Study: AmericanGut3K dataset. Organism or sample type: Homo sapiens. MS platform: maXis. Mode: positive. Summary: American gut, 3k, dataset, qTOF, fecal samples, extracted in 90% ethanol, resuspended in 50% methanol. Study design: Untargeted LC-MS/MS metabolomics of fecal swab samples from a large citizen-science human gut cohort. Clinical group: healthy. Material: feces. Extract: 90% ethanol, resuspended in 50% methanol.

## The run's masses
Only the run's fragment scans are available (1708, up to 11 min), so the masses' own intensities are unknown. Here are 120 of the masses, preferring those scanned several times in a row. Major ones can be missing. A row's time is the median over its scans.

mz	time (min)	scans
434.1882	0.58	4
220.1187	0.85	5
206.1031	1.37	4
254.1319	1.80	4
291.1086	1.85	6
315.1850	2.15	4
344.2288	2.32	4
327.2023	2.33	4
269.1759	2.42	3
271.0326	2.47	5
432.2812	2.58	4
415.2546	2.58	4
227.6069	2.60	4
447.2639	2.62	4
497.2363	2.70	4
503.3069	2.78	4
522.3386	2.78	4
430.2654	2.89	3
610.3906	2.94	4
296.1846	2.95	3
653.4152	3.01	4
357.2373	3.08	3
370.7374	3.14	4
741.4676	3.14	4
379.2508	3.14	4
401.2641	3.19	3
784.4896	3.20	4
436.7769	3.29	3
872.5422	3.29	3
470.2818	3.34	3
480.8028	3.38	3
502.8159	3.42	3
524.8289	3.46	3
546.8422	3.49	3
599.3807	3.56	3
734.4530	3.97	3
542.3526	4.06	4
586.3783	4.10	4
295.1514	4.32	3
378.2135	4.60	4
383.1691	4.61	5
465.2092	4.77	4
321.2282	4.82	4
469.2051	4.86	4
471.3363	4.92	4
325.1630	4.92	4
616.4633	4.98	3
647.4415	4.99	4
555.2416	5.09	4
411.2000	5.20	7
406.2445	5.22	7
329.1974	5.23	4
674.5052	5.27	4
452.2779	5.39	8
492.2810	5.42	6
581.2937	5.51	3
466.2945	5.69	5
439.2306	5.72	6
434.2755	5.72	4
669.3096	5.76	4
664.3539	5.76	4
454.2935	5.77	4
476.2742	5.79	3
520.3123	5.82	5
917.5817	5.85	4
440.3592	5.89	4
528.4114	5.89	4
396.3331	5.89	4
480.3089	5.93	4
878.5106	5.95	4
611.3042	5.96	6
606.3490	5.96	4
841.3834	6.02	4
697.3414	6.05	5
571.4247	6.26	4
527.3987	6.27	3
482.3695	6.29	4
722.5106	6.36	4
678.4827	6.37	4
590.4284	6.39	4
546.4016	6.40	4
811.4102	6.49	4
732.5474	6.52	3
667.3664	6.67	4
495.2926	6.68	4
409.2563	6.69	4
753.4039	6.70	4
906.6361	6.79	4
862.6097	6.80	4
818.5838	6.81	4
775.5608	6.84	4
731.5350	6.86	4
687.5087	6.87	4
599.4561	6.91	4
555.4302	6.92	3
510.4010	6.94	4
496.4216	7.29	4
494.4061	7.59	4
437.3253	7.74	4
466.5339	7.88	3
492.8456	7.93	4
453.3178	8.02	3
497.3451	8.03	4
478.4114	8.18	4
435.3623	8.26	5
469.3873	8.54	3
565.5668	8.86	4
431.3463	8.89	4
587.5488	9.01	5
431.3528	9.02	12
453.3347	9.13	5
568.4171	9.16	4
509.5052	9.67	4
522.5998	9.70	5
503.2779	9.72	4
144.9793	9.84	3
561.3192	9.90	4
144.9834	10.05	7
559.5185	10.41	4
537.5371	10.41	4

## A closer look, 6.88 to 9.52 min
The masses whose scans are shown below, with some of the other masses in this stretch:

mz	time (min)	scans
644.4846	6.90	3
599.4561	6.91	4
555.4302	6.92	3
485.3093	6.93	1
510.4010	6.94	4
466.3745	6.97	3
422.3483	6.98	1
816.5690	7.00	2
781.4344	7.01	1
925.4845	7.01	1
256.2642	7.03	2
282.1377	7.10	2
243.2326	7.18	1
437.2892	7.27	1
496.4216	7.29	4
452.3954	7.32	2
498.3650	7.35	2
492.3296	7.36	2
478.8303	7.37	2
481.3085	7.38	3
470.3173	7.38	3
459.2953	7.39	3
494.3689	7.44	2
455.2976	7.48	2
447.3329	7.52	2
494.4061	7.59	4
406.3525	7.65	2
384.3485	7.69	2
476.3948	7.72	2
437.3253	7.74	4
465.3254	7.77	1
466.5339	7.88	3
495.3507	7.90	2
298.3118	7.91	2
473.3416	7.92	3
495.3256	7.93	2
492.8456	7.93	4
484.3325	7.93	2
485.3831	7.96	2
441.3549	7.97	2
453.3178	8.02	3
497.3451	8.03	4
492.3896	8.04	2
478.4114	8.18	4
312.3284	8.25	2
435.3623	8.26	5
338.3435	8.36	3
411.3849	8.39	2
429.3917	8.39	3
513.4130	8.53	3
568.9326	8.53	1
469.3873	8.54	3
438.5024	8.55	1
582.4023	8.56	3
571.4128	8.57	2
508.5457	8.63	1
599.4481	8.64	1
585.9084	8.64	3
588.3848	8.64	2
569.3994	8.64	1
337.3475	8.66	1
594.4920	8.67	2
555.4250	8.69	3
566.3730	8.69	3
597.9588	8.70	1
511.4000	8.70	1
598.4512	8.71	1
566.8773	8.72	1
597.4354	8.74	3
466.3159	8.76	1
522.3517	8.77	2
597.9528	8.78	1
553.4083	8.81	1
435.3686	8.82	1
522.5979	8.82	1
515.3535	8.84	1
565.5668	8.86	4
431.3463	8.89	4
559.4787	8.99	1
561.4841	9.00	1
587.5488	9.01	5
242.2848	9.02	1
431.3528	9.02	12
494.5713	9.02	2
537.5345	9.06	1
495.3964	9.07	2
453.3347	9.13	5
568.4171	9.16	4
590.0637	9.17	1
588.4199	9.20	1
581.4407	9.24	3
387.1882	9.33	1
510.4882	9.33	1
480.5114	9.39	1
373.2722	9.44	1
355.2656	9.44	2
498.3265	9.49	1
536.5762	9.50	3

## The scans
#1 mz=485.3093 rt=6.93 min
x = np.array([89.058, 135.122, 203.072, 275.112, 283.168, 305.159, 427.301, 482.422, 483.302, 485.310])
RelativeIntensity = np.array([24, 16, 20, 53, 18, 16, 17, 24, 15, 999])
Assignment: Best ion formula, uncertain: C24H46NaO8+. A better scan would help confirm this.

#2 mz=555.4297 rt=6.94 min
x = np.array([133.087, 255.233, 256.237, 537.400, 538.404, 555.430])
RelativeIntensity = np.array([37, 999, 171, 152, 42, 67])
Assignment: Ranked ion formulas (unconfirmed): C30H59N4O3S+, score 0.10.

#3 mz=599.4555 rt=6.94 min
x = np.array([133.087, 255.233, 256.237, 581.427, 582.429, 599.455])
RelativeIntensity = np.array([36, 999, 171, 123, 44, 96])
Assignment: Best ion formula, uncertain: C31H65O10+. The selected precursor is its M+2 isotope peak. Confidence 0.53.

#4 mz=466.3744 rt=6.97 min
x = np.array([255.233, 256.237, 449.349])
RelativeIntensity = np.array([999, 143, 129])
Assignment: Best ion formula, uncertain: C24H52NO7+. A better scan would help confirm this.

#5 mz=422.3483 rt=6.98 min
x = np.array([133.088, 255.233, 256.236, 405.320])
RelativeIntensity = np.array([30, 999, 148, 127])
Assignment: Composition C22H48NO6+; not identified further. Much of the strong signal is not assigned to this ion.

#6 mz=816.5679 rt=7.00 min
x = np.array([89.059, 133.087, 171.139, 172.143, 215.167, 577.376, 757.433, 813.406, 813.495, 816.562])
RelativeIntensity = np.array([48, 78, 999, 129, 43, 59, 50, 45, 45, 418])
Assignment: Composition C40H82NO15+; not identified further. A better scan would help confirm this.

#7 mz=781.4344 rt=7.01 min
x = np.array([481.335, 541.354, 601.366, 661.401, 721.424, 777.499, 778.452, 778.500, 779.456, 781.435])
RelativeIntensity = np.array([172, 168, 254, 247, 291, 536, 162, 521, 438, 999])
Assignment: Best ion formula, uncertain: C39H66NaO14+. A better scan would help confirm this. Much of the strong signal is not assigned to this ion.

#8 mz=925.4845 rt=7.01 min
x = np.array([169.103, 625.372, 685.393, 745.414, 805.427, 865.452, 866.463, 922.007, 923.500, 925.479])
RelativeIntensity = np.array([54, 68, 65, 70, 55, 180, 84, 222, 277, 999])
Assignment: Unassigned.

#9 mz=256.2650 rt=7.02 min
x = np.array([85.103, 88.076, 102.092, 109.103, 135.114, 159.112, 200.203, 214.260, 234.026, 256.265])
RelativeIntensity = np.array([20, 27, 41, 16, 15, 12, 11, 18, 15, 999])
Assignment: By mass alone: 102.092 C5H12NO+, 88.076 C4H10NO+.

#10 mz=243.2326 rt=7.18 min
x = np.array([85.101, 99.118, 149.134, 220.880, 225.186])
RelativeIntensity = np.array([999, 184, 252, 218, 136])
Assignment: Ion C15H31O2+, likely [M+H]+ of C15H30O2; structure open. Confidence 0.74.
Possible structures for C15H30O2 [M+H]+ (probability):
- Methyl 2,4,8-trimethylundecanoate, CCCC(C)CCCC(C)CC(C)C(=O)OC (14%)
- 2,4,6,8-tetramethylnonyl acetate, CC(=O)OCC(C)CC(C)CC(C)CC(C)C (5%)
- 2,6,10-Trimethyldodecanoic acid, CCC(C)CCCC(C)CCCC(C)C(=O)O (4%)
- other (77%)
Assigned peaks:
- 85.101 = C6H13+ (loss of C9H18O2)
- 99.118 = C7H15+ (loss of C8H16O2)

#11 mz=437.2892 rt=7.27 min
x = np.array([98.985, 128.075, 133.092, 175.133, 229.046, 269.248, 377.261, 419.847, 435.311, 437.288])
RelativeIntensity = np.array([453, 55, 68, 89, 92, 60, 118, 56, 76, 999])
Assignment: Best ion formula, uncertain: C23H42NaO6+. A better scan would help confirm this.

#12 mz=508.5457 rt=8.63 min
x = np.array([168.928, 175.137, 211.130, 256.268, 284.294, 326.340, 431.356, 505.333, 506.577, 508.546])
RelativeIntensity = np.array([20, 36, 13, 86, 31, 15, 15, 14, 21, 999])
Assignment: Best ion formula, uncertain: C34H70NO+. A better scan would help confirm this.

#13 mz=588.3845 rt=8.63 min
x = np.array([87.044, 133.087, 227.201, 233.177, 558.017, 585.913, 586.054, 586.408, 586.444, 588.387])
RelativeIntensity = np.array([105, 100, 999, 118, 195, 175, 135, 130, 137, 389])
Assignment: By mass alone: 87.044 C4H7O2+.

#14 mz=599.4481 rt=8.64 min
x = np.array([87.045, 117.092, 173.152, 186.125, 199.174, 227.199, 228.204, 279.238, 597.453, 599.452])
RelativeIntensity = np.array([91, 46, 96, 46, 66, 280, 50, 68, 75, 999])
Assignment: Best ion formula, uncertain: C32H64NaO8+. A better scan would help confirm this.

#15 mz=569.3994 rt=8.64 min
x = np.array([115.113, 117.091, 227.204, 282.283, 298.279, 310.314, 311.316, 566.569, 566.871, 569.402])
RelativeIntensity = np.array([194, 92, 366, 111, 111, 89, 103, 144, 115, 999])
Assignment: Best ion formula, uncertain: C30H58NaO8+. A better scan would help confirm this.

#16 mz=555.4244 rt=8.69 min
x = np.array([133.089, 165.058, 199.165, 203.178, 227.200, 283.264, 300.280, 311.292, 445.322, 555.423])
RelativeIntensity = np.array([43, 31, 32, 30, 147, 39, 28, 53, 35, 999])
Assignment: Composition C30H60NaO7+; not identified further. A better scan would help confirm this.

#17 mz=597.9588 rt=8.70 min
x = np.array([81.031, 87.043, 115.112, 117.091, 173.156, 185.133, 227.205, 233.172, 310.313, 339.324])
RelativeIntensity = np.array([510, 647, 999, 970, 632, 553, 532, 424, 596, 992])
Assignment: By mass alone: 117.091 C6H13O2+, 115.112 C7H15O+, 87.043 C4H7O2+.

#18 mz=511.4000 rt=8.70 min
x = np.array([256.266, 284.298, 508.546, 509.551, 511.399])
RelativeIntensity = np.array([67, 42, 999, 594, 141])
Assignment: Best ion formula, uncertain: C28H56NaO6+. A better scan would help confirm this. Much of the strong signal is not assigned to this ion.

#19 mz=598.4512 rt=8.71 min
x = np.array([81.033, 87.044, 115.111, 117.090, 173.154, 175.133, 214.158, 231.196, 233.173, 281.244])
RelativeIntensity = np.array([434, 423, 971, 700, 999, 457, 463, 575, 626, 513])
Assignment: Best ion formula, uncertain: C30H64NO10+. A better scan would help confirm this. Confidence 0.74.
Assigned peaks:
- 81.033 = C5H5O+
- 87.044 = C4H7O2+
- 115.111 = C7H15O+
- 117.090 = C6H13O2+
- 173.154 = C10H21O2+
- 175.133 = C9H19O3+
- 214.158 = C15H20N+
- 231.196 = C13H27O3+
- 233.173 = C12H25O4+

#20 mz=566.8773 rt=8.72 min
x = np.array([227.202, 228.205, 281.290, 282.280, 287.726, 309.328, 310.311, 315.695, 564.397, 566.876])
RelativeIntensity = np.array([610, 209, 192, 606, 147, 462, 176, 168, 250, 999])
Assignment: Unassigned.

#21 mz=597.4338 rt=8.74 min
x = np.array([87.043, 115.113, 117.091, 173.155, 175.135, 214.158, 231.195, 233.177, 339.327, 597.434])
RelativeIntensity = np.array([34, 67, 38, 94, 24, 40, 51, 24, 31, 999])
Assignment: Best ion formula, uncertain: C32H62NaO8+. Another ion of the same compound would help confirm this.

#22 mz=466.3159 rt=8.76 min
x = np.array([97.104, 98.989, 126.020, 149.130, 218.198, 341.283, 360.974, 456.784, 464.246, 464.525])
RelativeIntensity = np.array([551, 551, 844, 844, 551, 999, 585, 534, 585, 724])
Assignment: Best ion formula, uncertain: C26H44NO6+.

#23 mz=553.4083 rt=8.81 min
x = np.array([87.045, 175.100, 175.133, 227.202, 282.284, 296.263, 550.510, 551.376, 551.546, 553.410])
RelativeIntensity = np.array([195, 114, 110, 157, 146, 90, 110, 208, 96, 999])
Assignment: Best ion formula, uncertain: C30H58NaO7+. Another ion of the same compound would help confirm this.

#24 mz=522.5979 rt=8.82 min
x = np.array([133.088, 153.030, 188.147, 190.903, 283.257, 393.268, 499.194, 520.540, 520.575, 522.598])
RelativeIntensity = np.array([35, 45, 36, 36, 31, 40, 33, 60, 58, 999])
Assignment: Best ion formula, uncertain: C36H76N+.

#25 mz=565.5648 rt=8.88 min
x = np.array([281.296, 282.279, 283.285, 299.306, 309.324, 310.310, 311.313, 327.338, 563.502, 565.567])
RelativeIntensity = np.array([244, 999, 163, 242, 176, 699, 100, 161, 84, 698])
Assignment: [M+H]+ of C36H72N2O2; probably N-[2-(hexadecanoylamino)ethyl]octadecanamide, CCCCCCCCCCCCCCCCCC(=O)NCCNC(=O)CCCCCCCCCCCCCCC or a near isomer. Confidence 0.71.
Assigned peaks:
- 281.296 = C18H37N2+
- 282.279 = C18H36NO+
- 299.306 = C18H39N2O+
- 309.324 = C20H41N2+
- 310.310 = C20H40NO+
- 327.338 = C20H43N2O+
- 565.567 = precursor

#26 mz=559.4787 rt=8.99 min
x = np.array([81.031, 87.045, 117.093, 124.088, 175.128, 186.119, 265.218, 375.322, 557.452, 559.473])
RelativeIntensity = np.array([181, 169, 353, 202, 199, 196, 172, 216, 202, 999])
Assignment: By mass alone: 87.045 C4H7O2+.

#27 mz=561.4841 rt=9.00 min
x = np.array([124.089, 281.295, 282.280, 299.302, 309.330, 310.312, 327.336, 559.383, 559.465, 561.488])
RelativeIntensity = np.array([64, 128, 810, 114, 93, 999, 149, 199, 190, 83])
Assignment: Best ion formula, uncertain: C36H65O4+. A better scan would help confirm this. Much of the strong signal is not assigned to this ion.

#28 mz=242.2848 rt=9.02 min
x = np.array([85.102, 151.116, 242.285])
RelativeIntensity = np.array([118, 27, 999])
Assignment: Composition C16H36N+; not identified further. Confidence 0.96. Class: Organonitrogen compounds. A better scan would help confirm this.
Assigned peaks:
- 85.102 = C6H13+ (loss of C10H23N)
- 242.285 = precursor

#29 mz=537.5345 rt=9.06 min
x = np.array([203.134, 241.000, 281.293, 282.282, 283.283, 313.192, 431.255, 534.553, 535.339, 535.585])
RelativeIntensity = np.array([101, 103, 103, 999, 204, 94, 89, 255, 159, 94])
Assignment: Best ion formula, uncertain: C34H69N2O2+.

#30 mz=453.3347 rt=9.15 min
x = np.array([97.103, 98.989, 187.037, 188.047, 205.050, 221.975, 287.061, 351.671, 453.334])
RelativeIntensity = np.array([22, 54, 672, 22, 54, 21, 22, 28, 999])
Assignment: Best ion formula, uncertain: C30H45O3+. A better scan would help confirm this. Confidence 0.84.
Assigned peaks:
- 187.037 = C11H7O3+
- 453.334 = precursor

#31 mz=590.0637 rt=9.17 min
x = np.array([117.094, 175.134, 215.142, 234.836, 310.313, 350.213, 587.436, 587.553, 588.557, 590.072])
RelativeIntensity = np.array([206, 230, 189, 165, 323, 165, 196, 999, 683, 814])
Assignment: Reads as inorganic or metal-containing ion. A better scan would help confirm this. Confidence 0.78.

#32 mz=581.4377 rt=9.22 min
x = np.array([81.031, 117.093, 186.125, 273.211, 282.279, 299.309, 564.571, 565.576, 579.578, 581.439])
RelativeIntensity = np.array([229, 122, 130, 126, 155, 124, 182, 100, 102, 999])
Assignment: Best ion formula, uncertain: C32H62NaO7+. A better scan would help confirm this.

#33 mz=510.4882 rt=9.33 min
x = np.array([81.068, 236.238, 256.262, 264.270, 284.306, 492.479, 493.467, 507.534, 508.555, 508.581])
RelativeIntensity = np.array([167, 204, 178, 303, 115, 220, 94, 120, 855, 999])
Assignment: Best ion formula, uncertain: C32H64NO3+. Much of the strong signal is not assigned to this ion.

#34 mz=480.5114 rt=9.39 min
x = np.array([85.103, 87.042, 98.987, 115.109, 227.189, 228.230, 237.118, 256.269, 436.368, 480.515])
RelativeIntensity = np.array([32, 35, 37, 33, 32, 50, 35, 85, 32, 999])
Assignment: Best ion formula, uncertain: C32H66NO+. A better scan would help confirm this.

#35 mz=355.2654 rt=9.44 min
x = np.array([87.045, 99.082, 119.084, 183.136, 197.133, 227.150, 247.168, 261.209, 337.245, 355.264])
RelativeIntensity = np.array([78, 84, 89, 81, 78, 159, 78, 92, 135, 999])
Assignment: Composition C24H35O2+; not identified further. A better scan would help confirm this.

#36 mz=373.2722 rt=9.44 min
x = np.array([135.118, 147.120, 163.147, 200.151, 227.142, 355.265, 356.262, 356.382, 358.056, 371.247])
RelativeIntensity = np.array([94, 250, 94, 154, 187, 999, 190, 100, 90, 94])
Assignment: Composition C24H37O3+; not identified further. Confidence 0.95. Class: Steroids and steroid derivatives.
Assigned peaks:
- 163.147 = C12H19+
- 227.142 = C16H19O+ (loss of C8H18O2)
- 355.265 = C24H35O2+ (loss of H2O)

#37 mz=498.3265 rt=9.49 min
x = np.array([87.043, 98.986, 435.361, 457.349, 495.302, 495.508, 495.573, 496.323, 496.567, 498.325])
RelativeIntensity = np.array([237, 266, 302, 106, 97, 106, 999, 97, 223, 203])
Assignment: By mass alone: 87.043 C4H7O2+.

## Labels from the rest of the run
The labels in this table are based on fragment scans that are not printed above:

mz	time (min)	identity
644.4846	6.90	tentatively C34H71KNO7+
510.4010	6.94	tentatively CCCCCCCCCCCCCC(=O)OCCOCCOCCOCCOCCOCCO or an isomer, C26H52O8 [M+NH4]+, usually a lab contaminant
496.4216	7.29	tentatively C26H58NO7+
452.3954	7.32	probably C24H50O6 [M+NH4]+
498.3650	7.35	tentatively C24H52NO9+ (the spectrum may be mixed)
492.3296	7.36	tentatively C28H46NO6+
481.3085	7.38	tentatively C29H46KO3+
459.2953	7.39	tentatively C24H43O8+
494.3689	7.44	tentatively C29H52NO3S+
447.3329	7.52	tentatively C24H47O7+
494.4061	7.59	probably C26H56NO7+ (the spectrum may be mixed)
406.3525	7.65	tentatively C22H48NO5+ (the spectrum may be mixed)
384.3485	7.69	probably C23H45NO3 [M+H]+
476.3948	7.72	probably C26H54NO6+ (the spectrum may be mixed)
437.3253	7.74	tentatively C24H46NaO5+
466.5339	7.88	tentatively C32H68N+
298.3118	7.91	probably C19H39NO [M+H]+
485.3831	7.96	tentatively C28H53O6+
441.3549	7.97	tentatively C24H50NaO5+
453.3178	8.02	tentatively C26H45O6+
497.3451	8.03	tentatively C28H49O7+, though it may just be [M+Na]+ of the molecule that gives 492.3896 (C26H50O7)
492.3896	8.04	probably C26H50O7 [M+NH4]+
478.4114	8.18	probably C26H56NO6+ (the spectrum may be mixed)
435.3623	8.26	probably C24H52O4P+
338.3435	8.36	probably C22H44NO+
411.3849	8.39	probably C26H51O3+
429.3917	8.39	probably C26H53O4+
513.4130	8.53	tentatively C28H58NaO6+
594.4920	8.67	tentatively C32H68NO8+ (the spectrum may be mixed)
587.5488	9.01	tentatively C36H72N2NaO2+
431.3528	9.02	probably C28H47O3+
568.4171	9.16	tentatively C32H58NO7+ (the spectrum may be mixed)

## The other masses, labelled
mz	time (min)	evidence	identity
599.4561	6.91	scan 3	perhaps an isotope peak of C31H65O10+
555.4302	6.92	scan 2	unlabelled
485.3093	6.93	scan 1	tentatively C24H46NaO8+
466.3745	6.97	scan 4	tentatively C24H52NO7+
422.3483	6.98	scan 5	probably C22H48NO6+ (the spectrum may be mixed)
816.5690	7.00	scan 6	probably C40H82NO15+
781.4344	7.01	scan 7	tentatively C39H66NaO14+ (the spectrum may be mixed)
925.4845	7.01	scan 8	unlabelled
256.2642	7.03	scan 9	unlabelled
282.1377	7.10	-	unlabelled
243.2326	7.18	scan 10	probably C15H30O2 [M+H]+
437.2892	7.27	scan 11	tentatively C23H42NaO6+
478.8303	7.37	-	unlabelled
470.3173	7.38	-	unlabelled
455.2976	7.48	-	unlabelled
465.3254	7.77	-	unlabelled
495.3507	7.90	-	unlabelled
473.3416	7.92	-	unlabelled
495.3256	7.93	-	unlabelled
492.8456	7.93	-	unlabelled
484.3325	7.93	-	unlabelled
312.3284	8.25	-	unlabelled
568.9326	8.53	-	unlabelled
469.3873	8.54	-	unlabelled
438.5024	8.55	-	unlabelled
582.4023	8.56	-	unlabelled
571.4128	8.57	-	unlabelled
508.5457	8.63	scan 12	tentatively C34H70NO+
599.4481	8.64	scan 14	tentatively C32H64NaO8+
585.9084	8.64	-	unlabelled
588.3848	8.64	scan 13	unlabelled
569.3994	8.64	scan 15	tentatively C30H58NaO8+
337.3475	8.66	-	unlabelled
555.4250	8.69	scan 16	probably C30H60NaO7+
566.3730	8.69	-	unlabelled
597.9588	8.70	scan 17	unlabelled
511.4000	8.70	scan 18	tentatively C28H56NaO6+ (the spectrum may be mixed)
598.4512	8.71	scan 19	tentatively C30H64NO10+
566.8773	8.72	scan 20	unlabelled
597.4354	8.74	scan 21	tentatively C32H62NaO8+
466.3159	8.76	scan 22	tentatively C26H44NO6+
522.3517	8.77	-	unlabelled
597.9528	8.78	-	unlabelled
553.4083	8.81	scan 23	tentatively C30H58NaO7+
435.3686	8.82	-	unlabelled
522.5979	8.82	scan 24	tentatively C36H76N+
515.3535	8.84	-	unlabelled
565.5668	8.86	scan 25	likely N-[2-(hexadecanoylamino)ethyl]octadecanamide or an isomer, C36H72N2O2 [M+H]+, usually a lab contaminant
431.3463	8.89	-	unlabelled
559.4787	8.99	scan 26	unlabelled
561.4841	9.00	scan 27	tentatively C36H65O4+ (the spectrum may be mixed)
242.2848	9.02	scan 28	probably C16H36N+
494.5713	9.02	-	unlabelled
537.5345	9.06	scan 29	tentatively C34H69N2O2+
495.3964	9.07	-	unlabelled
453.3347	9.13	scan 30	tentatively C30H45O3+
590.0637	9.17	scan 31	probably an inorganic or metal-containing ion
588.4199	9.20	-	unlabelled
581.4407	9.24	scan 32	tentatively C32H62NaO7+
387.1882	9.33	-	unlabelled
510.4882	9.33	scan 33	tentatively C32H64NO3+ (the spectrum may be mixed)
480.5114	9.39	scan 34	tentatively C32H66NO+
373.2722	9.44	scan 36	C24H37O3+
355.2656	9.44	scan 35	probably C24H35O2+
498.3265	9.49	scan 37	unlabelled
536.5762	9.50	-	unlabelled